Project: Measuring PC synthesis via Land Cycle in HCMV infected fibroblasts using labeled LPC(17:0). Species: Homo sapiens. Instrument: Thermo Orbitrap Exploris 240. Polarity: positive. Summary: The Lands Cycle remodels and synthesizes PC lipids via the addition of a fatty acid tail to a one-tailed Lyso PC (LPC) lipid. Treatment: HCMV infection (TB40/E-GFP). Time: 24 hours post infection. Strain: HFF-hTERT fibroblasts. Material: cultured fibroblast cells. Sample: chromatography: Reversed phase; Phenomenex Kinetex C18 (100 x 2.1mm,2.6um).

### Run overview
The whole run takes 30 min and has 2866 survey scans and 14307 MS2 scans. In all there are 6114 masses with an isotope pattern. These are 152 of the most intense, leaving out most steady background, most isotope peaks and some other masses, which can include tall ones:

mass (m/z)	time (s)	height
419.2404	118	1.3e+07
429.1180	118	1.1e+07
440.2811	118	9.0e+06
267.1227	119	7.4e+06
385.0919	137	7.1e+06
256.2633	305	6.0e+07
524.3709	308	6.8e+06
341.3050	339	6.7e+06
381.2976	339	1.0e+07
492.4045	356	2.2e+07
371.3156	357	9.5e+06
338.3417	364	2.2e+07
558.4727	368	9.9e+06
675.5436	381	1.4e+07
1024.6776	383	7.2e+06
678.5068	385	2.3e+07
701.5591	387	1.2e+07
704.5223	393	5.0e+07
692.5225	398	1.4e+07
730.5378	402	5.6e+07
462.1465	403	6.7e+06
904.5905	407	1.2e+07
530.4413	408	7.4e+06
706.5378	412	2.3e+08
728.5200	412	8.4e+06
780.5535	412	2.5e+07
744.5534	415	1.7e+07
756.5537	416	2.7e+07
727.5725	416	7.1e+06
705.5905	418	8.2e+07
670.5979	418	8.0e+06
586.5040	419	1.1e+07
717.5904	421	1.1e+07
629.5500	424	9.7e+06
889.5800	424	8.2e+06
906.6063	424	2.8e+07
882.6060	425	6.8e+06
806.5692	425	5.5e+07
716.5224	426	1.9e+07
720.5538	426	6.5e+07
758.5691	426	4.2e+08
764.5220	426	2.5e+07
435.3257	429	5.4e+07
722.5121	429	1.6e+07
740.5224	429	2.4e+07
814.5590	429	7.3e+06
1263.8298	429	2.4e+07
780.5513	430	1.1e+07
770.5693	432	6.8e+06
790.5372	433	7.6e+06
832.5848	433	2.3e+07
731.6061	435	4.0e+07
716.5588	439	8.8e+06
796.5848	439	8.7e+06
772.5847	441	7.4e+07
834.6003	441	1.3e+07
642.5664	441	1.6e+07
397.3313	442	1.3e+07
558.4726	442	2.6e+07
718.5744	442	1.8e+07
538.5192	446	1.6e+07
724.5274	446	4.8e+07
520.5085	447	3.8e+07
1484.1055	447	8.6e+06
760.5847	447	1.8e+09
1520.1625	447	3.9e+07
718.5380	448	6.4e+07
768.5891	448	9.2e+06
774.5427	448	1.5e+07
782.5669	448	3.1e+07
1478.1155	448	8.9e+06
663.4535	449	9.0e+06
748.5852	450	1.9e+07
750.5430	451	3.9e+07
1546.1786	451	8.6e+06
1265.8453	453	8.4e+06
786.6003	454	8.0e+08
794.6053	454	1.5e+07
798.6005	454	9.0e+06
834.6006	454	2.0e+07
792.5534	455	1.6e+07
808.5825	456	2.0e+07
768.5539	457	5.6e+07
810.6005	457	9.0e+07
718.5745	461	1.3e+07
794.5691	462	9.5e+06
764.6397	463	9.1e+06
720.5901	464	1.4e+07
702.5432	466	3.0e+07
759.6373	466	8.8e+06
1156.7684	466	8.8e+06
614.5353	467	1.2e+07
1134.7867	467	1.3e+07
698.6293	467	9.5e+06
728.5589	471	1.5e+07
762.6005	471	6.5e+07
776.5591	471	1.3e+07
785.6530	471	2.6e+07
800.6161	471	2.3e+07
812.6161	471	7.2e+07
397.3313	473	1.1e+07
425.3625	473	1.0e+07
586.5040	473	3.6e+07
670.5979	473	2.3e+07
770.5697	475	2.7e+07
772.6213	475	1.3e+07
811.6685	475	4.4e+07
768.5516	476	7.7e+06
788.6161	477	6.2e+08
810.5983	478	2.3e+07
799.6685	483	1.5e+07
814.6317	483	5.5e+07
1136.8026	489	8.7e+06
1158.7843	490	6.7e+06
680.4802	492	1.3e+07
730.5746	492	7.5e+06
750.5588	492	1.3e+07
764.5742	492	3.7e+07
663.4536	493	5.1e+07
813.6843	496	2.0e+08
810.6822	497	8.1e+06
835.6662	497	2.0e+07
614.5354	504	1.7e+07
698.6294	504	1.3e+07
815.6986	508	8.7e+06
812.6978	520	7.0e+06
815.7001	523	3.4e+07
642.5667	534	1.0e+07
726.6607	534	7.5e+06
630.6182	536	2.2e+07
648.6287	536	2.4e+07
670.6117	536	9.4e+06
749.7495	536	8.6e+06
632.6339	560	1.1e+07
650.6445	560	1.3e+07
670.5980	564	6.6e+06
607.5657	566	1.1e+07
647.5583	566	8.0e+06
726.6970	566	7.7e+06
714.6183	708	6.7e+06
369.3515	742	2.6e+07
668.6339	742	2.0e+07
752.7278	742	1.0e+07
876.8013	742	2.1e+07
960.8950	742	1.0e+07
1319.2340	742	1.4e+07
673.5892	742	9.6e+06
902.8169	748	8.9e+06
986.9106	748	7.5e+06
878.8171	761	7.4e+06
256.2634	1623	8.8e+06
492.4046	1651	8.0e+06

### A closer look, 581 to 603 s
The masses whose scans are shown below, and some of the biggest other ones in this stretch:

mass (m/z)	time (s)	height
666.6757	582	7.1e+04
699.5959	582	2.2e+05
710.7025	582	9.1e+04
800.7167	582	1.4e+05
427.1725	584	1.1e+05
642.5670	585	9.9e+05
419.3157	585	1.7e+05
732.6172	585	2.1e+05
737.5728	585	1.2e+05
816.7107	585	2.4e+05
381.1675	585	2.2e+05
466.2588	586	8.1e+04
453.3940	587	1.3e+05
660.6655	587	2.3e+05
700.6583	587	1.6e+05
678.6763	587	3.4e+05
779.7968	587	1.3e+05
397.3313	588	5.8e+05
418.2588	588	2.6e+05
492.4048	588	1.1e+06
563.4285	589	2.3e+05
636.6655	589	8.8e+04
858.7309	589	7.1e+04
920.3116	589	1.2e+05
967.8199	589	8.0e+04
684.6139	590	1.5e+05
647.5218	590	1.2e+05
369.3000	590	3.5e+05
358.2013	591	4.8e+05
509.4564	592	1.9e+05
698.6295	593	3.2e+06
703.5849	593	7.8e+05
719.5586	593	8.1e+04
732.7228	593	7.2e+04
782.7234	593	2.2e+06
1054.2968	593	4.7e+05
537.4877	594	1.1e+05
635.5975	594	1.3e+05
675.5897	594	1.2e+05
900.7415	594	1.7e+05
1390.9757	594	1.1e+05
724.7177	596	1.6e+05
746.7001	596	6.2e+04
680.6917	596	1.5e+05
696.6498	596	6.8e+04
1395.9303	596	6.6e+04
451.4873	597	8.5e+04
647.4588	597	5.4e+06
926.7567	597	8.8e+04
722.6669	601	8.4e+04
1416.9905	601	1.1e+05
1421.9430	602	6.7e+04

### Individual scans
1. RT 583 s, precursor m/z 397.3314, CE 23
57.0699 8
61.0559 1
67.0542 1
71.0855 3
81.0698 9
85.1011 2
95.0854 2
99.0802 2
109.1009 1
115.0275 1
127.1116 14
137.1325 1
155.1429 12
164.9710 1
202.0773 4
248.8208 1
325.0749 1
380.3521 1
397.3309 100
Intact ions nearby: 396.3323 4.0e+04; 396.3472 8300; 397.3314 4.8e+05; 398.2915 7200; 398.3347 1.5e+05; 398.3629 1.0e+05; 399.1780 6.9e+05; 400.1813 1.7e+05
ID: Composition C24H45O4+; not identified further. (p = 0.99). Likely class: Fatty Acyls.
Peaks: 397.3309 C24H45O4+ (precursor); 155.1429 C10H19O+; 137.1325 C10H17+; 127.1116 C8H15O+; 109.1009 C8H13+; 99.0802 C6H11O+; 95.0854 C7H11+; 85.1011 C6H13+; 81.0698 C6H9+; 71.0855 C5H11+; 67.0542 C5H7+; 57.0699 C4H9+

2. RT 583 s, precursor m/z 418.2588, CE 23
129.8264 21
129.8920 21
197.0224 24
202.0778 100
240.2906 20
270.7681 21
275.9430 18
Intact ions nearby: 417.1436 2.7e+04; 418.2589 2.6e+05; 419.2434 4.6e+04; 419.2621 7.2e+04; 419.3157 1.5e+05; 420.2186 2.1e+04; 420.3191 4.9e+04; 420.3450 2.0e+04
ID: Tentative composition C24H36NO5+. (p = 0.66)

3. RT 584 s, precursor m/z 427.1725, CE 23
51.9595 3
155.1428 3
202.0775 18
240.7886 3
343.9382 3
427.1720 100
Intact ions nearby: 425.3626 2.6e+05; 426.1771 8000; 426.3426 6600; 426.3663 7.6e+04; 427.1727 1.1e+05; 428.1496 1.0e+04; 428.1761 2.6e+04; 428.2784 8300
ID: Candidate ion formulas, none certain: C17H32O10P+ 0.31.

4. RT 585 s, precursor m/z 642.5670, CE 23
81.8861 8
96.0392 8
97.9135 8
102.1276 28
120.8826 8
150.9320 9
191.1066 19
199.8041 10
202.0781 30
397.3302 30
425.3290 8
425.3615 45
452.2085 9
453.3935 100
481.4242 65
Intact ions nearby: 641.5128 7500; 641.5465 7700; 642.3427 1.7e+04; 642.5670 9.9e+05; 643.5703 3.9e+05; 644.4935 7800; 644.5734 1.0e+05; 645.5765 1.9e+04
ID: Composition C38H76NO6+; not identified further. (p = 1.00). Likely class: Glycerolipids.
Peaks: 481.4242 C30H57O4+; 453.3935 C28H53O4+; 425.3615 C26H49O4+; 397.3302 C24H45O4+; 191.1066 C12H15O2+

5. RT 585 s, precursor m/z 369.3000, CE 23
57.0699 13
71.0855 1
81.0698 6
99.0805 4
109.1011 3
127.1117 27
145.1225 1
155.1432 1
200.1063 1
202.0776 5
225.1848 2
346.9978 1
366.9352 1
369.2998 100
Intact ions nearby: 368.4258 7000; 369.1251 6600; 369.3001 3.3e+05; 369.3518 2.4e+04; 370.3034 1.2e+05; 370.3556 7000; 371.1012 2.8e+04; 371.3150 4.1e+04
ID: Composition C22H41O4+; not identified further. (p = 1.00). Likely class: Fatty Acyls.
Peaks: 369.2998 C22H41O4+ (precursor); 225.1848 C14H25O2+; 155.1432 C10H19O+; 127.1117 C8H15O+; 109.1011 C8H13+; 99.0805 C6H11O+; 81.0698 C6H9+; 57.0699 C4H9+

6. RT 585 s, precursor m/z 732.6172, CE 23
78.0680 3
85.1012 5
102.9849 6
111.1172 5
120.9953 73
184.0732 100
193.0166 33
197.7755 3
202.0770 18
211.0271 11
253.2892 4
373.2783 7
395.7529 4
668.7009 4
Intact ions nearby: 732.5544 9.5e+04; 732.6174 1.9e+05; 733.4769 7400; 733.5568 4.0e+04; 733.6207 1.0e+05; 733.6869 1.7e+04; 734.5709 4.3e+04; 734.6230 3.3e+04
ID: Candidate ion formulas, none certain: C42H86NO6S+ 0.15.

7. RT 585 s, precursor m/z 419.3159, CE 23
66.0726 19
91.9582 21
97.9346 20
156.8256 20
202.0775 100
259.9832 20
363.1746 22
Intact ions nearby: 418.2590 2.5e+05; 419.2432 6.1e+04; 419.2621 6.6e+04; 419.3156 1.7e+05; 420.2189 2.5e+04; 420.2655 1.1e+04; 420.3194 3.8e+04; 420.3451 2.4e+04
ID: Tentative composition C26H43O4+.

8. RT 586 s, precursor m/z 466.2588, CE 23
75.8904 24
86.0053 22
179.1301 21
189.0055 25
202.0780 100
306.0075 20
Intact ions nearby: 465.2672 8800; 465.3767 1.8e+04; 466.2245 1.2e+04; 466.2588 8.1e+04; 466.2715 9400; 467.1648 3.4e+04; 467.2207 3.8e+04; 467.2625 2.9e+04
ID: Candidate ion formulas, none certain: C28H36NO5+ 0.55. Top candidate: [M+H]+ of C28H35NO5.

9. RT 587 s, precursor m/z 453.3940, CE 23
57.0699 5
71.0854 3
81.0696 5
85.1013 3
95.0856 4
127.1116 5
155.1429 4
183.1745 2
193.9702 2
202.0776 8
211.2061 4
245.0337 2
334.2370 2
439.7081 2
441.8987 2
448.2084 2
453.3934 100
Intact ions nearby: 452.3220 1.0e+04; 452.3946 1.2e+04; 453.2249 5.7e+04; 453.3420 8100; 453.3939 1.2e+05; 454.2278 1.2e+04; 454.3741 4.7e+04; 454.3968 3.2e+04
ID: Tentative composition C28H53O4+. May be an in-source fragment. (p = 0.68).
Peaks: 453.3934 C28H53O4+ (precursor); 211.2061 C14H27O+; 183.1745 C12H23O+; 155.1429 C10H19O+; 127.1116 C8H15O+; 95.0856 C7H11+; 85.1013 C6H13+; 81.0696 C6H9+; 71.0854 C5H11+; 57.0699 C4H9+

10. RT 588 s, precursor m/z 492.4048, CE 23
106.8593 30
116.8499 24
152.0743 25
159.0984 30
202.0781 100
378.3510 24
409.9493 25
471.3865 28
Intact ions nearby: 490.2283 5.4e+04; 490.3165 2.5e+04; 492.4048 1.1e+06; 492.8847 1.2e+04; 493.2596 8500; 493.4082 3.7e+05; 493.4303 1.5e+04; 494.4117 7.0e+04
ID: Tentative composition C30H54NO4+. Much of the strong signal is not assigned to this ion.

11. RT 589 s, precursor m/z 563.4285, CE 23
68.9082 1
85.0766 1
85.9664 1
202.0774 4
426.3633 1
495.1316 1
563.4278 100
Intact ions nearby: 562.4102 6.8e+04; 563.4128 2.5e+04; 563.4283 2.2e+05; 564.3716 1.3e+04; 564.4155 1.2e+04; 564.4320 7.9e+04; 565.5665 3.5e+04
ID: Composition C32H60NaO6+; not identified further. This ion alone may not settle the call.

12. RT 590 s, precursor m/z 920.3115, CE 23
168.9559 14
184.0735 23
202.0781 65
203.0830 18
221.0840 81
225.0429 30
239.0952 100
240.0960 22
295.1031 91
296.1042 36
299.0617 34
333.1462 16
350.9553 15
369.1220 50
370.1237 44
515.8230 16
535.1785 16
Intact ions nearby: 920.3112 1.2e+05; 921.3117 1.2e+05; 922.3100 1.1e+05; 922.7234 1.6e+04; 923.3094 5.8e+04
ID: Reads as siloxane background ion. A better scan would help confirm this. (p = 0.93)

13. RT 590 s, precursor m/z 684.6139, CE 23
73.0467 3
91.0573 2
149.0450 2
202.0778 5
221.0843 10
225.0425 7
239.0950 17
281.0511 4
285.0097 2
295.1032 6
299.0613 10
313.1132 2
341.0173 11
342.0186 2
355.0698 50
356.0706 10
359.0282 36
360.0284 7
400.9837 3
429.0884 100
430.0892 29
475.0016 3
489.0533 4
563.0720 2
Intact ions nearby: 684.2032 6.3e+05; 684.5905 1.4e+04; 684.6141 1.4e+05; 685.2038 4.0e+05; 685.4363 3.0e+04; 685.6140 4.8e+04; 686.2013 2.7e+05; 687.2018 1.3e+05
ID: Reads as siloxane background ion. (p = 0.95) The spectrum may be mixed.

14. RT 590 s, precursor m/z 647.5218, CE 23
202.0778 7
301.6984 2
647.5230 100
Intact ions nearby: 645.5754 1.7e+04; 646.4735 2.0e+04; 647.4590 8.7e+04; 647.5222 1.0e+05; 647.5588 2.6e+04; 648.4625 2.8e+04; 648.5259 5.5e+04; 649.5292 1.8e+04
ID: Composition C38H72NaO6+; not identified further. This ion alone may not settle the call. The spectrum may be mixed.

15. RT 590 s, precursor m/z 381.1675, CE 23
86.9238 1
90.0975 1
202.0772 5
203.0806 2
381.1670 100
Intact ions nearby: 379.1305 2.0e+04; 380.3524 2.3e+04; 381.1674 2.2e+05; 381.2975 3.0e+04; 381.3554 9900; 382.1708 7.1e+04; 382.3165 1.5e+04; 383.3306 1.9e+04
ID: Tentative composition C21H26NaO5+. This ion alone may not settle the call. (p = 0.71)

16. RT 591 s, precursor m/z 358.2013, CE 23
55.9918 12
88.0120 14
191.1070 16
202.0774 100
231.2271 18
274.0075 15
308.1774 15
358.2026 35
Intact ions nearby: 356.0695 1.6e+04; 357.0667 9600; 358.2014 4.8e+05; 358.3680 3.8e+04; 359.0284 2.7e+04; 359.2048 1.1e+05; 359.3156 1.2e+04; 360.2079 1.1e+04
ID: Composition C21H28NO4+; not identified further. A better scan would help confirm this.

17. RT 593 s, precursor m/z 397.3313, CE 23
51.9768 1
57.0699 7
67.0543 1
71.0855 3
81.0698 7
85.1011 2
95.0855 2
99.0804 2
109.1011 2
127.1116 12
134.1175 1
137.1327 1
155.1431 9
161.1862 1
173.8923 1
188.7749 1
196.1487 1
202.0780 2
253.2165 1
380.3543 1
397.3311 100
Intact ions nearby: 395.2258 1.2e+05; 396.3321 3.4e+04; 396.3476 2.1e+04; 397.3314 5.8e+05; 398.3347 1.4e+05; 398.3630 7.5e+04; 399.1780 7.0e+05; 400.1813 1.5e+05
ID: Composition C24H45O4+; not identified further. (p = 0.99). Likely class: Fatty Acyls. May be an in-source fragment.
Peaks: 397.3311 C24H45O4+ (precursor); 253.2165 C16H29O2+; 155.1431 C10H19O+; 137.1327 C10H17+; 127.1116 C8H15O+; 109.1011 C8H13+; 99.0804 C6H11O+; 95.0855 C7H11+; 85.1011 C6H13+; 81.0698 C6H9+; 71.0855 C5H11+; 67.0543 C5H7+; 57.0699 C4H9+

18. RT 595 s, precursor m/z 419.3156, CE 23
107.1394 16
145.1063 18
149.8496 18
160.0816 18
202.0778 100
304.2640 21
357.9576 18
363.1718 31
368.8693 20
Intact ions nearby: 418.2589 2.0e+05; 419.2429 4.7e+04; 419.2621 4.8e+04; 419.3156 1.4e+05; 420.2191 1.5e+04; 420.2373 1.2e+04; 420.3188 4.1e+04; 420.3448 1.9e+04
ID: Tentative composition C26H43O4+. Much of the strong signal is not assigned to this ion.

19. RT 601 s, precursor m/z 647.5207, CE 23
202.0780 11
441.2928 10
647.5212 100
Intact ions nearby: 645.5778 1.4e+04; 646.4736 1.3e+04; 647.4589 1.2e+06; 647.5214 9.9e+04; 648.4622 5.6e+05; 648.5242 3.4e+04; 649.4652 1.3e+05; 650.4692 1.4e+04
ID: Tentative composition C38H72NaO6+. This ion alone may not settle the call. The spectrum may be mixed.

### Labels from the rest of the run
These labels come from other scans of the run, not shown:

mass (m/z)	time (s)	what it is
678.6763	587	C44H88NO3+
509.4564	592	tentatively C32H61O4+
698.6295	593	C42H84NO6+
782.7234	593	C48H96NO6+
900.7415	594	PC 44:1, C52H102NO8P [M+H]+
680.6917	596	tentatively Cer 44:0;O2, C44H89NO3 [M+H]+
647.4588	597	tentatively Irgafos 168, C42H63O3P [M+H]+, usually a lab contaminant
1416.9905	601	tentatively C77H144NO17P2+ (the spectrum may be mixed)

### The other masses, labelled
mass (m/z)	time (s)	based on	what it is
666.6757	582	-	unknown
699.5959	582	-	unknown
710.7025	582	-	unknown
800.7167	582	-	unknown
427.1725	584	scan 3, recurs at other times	unknown (perhaps background, or a peak's tail)
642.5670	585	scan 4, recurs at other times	C38H76NO6+ (perhaps background, or a peak's tail)
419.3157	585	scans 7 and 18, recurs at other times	tentatively C26H43O4+ (perhaps background, or a peak's tail)
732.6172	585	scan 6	unknown
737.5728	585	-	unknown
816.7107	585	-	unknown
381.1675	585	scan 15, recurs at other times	tentatively C21H26NaO5+ (perhaps background, or a peak's tail)
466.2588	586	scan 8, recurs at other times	unknown (perhaps background, or a peak's tail)
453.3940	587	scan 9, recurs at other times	tentatively C28H53O4+ (perhaps background, or a peak's tail)
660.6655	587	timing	probably [M+H-H2O]+ of the molecule that gives 678.6763 (C44H87NO3)
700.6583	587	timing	probably [M+Na]+ of the molecule that gives 678.6763 (C44H87NO3)
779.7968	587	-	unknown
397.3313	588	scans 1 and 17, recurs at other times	C24H45O4+ (perhaps background, or a peak's tail)
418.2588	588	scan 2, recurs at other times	tentatively C24H36NO5+ (perhaps background, or a peak's tail)
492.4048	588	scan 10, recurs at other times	tentatively C30H54NO4+ (the spectrum may be mixed) (perhaps background, or a peak's tail)
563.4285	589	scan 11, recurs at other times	probably C32H60NaO6+ (perhaps background, or a peak's tail)
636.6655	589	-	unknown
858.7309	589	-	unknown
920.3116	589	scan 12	probably a siloxane background ion
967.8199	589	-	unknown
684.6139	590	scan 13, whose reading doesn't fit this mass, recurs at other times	unknown (perhaps background, or a peak's tail)
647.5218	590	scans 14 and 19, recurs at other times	probably C38H72NaO6+ (the spectrum may be mixed) (perhaps background, or a peak's tail)
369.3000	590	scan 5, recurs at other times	C22H41O4+ (perhaps background, or a peak's tail)
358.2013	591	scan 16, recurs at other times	probably C21H28NO4+ (perhaps background, or a peak's tail)
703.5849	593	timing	probably [M+Na]+ of the molecule that gives 698.6295 (C42H80O6)
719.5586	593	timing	probably [M+K]+ of the molecule that gives 698.6295 (C42H80O6)
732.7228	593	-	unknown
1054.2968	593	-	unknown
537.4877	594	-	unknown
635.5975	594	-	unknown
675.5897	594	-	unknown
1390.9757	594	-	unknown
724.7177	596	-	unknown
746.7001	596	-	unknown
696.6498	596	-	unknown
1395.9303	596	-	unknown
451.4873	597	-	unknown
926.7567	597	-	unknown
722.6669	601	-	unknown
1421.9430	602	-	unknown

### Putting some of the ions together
- At 587 s, 3 masses probably come from one molecule, C44H87NO3: 678.6763 [M+H]+, 700.6583 [M+Na]+ and 660.6655 [M+H-H2O]+.
- At 593 s, 3 masses probably come from one molecule, C42H80O6: 698.6295 [M+NH4]+, 703.5849 [M+Na]+ and 719.5586 [M+K]+.